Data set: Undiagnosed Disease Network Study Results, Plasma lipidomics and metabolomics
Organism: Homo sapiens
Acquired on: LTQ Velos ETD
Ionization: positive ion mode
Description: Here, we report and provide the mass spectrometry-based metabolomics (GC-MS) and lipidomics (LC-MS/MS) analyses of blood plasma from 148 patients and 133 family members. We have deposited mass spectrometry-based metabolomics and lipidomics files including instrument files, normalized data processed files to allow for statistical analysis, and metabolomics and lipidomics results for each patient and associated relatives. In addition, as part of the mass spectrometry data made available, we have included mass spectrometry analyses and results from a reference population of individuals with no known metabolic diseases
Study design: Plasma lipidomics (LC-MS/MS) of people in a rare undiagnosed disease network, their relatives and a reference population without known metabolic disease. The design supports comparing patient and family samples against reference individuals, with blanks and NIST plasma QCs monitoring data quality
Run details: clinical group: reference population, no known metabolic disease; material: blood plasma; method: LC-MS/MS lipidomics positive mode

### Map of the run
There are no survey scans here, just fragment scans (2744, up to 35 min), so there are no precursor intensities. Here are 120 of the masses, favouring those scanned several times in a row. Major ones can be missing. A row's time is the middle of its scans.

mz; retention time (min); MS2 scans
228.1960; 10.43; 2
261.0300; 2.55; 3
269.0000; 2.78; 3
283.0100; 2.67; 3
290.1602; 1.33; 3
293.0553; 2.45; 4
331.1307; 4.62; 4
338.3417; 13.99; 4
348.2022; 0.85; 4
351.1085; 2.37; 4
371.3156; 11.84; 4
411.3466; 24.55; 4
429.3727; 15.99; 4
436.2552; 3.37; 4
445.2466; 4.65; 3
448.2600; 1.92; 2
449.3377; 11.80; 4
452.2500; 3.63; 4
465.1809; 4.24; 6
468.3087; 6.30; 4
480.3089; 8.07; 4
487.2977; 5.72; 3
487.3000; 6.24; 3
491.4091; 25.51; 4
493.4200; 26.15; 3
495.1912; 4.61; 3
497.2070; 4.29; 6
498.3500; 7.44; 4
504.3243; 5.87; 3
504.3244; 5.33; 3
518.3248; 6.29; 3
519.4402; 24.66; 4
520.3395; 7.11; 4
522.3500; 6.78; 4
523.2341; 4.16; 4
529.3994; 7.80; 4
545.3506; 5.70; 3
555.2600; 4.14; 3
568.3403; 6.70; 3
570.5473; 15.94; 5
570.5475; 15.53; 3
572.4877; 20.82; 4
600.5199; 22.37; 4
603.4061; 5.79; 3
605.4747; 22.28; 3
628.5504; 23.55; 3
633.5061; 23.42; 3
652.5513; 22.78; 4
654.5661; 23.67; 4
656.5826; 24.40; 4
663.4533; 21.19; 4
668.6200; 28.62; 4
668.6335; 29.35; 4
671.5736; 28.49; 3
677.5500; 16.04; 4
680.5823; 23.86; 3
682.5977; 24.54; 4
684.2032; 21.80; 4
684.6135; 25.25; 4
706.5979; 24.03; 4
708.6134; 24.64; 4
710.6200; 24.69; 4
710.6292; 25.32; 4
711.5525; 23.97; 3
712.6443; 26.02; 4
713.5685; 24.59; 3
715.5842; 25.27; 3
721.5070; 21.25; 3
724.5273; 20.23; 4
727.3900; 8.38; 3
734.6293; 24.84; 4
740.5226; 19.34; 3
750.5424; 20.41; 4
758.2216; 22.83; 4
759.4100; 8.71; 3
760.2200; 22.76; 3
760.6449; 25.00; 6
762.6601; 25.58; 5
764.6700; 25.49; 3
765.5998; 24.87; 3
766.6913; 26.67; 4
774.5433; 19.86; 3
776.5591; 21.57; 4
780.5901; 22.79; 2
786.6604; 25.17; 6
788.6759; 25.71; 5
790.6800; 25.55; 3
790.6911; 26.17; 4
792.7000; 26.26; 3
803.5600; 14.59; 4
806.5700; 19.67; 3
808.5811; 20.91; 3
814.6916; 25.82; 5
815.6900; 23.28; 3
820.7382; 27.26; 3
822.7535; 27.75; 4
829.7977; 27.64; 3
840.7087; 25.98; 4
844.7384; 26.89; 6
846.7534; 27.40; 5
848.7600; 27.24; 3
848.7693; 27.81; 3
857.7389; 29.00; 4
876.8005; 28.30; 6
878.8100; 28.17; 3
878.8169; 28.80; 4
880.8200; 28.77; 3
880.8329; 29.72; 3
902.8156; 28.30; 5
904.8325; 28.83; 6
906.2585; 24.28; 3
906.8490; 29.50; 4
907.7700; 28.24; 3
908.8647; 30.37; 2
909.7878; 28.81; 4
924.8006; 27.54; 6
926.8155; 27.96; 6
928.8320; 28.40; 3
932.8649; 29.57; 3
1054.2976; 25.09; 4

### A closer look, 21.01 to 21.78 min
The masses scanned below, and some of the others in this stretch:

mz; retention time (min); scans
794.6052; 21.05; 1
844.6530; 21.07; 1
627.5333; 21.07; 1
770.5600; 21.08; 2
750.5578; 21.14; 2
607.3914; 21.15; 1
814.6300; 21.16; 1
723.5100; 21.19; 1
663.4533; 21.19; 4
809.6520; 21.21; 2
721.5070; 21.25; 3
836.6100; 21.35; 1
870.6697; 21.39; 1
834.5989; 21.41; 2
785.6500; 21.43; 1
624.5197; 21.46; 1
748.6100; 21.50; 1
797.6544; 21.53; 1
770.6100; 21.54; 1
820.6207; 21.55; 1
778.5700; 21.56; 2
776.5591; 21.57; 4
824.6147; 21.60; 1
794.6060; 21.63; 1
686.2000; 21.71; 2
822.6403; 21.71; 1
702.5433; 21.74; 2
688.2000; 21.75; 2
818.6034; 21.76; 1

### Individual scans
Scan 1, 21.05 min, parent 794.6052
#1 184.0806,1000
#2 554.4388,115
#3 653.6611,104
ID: Tentative composition C46H85NO7P+. This scan alone may not settle the call.

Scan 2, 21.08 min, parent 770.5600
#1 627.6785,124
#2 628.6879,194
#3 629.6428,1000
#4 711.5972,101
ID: Tentative composition C41H80NNaO8P+. What was isolated is the M+2 isotope of that ion.

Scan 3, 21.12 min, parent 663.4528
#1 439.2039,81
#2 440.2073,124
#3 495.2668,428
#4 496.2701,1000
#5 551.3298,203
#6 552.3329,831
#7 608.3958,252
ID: Likely Tris(2,4-di-tert-butylphenyl)phosphate, CC(C)(C)c1ccc(OP(=O)(Oc2ccc(C(C)(C)C)cc2C(C)(C)C)Oc2ccc(C(C)(C)C)cc2C(C)(C)C)c(C(C)(C)C)c1 (C42H63O4P, [M+H]+).

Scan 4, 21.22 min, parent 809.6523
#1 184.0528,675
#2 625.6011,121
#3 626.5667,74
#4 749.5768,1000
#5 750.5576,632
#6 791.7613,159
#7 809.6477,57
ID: Tentative composition C47H90N2O6P+. This scan alone may not settle the call.

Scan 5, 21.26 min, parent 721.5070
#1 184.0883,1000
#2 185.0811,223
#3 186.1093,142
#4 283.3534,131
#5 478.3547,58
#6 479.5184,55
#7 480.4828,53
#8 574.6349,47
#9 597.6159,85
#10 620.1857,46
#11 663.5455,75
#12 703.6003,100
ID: Tentative composition C38H73O12+. This scan alone may not settle the call.
Assigned peaks: m/z 184.0883 C13H12O+•; m/z 185.0811 C9H13O4+; m/z 479.5184 C33H67O+

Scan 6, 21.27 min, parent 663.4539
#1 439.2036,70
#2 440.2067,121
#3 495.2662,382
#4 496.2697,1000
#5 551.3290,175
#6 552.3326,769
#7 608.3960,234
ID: Likely Tris(2,4-di-tert-butylphenyl)phosphate, CC(C)(C)c1ccc(OP(=O)(Oc2ccc(C(C)(C)C)cc2C(C)(C)C)Oc2ccc(C(C)(C)C)cc2C(C)(C)C)c(C(C)(C)C)c1 (C42H63O4P, [M+H]+).

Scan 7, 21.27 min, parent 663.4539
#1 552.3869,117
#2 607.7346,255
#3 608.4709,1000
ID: The ion is C42H64O4P+. This scan alone may not settle the call. Some main peaks are unassigned, so the spectrum may be mixed.

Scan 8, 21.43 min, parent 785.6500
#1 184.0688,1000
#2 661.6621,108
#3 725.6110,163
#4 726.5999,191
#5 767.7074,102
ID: The ion is C45H90N2O6P+.

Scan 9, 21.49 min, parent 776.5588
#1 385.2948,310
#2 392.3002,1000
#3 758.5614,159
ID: Tentative composition C45H79NO7P+.

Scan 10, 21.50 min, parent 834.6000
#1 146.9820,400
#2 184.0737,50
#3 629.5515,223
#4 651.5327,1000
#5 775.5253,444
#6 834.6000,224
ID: Tentative composition C46H86NNaO8P+. Likely class: Glycerophospholipids.
Assigned peaks: m/z 146.9820 C2H5NaO4P+; m/z 775.5253 C43H77NaO8P+; m/z 834.6000 precursor

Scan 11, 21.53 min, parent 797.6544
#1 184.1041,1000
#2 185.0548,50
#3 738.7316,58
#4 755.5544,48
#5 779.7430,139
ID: Tentative composition C46H90N2O6P+. This scan alone may not settle the call. Some main peaks are unassigned, so the spectrum may be mixed.

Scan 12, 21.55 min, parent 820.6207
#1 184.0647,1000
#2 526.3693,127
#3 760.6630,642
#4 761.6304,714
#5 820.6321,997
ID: Tentative composition C48H87NO7P+.

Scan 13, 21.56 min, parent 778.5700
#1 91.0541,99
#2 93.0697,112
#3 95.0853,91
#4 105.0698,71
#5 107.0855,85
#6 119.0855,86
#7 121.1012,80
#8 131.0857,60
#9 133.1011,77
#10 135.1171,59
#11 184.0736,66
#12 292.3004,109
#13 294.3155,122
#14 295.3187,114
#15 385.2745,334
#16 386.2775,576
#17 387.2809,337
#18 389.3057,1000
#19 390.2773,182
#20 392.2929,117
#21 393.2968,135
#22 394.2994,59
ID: Tentative composition C45H81NO7P+. This scan alone may not settle the call.
Assigned peaks: m/z 91.0541 C7H7+; m/z 93.0697 C7H9+; m/z 95.0853 C7H11+; m/z 105.0698 C8H9+; m/z 107.0855 C8H11+; m/z 119.0855 C9H11+; m/z 121.1012 C9H13+; m/z 131.0857 C10H11+; m/z 133.1011 C10H13+; m/z 135.1171 C10H15+; m/z 184.0736 C5H15NO4P+; m/z 292.3004 C20H38N+; m/z 294.3155 C20H40N+; m/z 385.2745 C25H37O3+; m/z 389.3057 C25H41O3+; m/z 390.2773 C20H41NO4P+; m/z 392.2929 C20H43NO4P+

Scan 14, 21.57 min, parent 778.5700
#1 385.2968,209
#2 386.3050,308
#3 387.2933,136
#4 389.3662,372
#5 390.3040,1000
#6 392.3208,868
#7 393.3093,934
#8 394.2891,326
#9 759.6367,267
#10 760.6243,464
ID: Tentative composition C45H81NO7P+. This scan alone may not settle the call.
Assigned peaks: m/z 386.3050 C25H40NO2+; m/z 387.2933 C28H37N+•; m/z 389.3662 C26H47NO+•

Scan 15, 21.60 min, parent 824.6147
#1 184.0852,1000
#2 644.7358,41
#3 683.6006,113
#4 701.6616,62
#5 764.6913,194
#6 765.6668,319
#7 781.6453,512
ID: Tentative composition C47H87NO8P+. Likely class: Glycerophospholipids.
Assigned peaks: m/z 683.6006 C45H79O4+

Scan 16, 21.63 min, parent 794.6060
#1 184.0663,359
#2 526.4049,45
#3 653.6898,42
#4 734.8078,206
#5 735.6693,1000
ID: Tentative composition C46H85NO7P+. Some main peaks are unassigned, so the spectrum may be mixed.

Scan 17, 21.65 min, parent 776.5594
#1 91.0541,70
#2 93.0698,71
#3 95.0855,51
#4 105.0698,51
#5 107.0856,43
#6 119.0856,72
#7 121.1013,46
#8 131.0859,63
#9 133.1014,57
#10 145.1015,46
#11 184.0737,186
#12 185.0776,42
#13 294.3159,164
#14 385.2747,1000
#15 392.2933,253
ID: The ion is C45H79NO7P+. Likely class: Glycerophospholipids.
Assigned peaks: m/z 91.0541 C7H7+; m/z 93.0698 C7H9+; m/z 95.0855 C7H11+; m/z 105.0698 C8H9+; m/z 107.0856 C8H11+; m/z 119.0856 C9H11+; m/z 121.1013 C9H13+; m/z 131.0859 C10H11+; m/z 133.1014 C10H13+; m/z 145.1015 C11H13+; m/z 184.0737 C5H15NO4P+; m/z 294.3159 C20H40N+; m/z 385.2747 C25H37O3+

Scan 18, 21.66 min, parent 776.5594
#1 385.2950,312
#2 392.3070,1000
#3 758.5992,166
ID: The ion is C45H79NO7P+. Likely class: Glycerophospholipids. This scan alone may not settle the call.

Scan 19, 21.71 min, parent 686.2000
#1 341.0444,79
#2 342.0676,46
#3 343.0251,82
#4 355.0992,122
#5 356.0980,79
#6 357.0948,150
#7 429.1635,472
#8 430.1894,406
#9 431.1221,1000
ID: Likely siloxane background ion. This scan alone may not settle the call.

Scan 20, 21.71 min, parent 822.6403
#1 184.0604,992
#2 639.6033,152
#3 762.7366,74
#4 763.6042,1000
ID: C48H89NO7P+; most likely C48H88NO7P as [M+H]+. No structure assigned. This scan alone may not settle the call.
Assigned peaks: m/z 184.0604 C8H10NO4+; m/z 763.6042 C46H84O6P+

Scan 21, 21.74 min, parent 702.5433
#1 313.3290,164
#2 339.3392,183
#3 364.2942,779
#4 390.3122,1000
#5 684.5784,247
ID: Tentative composition C39H77NO7P+. This scan alone may not settle the call.

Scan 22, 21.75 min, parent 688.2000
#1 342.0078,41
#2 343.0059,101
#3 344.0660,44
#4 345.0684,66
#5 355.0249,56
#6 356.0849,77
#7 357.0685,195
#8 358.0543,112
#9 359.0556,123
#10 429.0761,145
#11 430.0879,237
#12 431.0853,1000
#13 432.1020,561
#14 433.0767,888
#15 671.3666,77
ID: Candidate ion formulas, none certain: C29H39NO16P+, score 0.15. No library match.

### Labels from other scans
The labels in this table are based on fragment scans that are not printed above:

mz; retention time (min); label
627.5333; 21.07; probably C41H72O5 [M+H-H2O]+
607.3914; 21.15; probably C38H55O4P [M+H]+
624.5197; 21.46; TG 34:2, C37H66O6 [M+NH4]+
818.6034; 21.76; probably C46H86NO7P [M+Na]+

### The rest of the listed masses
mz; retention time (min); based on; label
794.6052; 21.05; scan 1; tentatively C46H85NO7P+
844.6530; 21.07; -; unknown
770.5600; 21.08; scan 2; perhaps an isotope peak of C41H80NNaO8P+
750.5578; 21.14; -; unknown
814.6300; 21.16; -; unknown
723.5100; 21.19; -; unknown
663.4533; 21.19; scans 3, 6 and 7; likely Tris(2,4-di-tert-butylphenyl)phosphate, C42H63O4P [M+H]+, usually a lab contaminant
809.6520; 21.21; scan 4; tentatively C47H90N2O6P+
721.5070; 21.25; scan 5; tentatively C38H73O12+
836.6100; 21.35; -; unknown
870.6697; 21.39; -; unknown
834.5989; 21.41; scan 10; tentatively C46H86NNaO8P+
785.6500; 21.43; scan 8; probably C45H90N2O6P+
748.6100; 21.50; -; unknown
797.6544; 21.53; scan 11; tentatively C46H90N2O6P+ (the spectrum may be mixed)
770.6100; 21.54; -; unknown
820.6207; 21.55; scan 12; tentatively C48H87NO7P+
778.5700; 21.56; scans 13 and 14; tentatively C45H81NO7P+
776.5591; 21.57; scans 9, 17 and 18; tentatively C45H79NO7P+
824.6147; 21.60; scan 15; tentatively C47H87NO8P+
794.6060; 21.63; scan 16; tentatively C46H85NO7P+ (the spectrum may be mixed)
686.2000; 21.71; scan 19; probably a siloxane background ion
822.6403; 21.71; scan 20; probably C48H88NO7P [M+H]+
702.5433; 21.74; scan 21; tentatively C39H77NO7P+
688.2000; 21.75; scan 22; unknown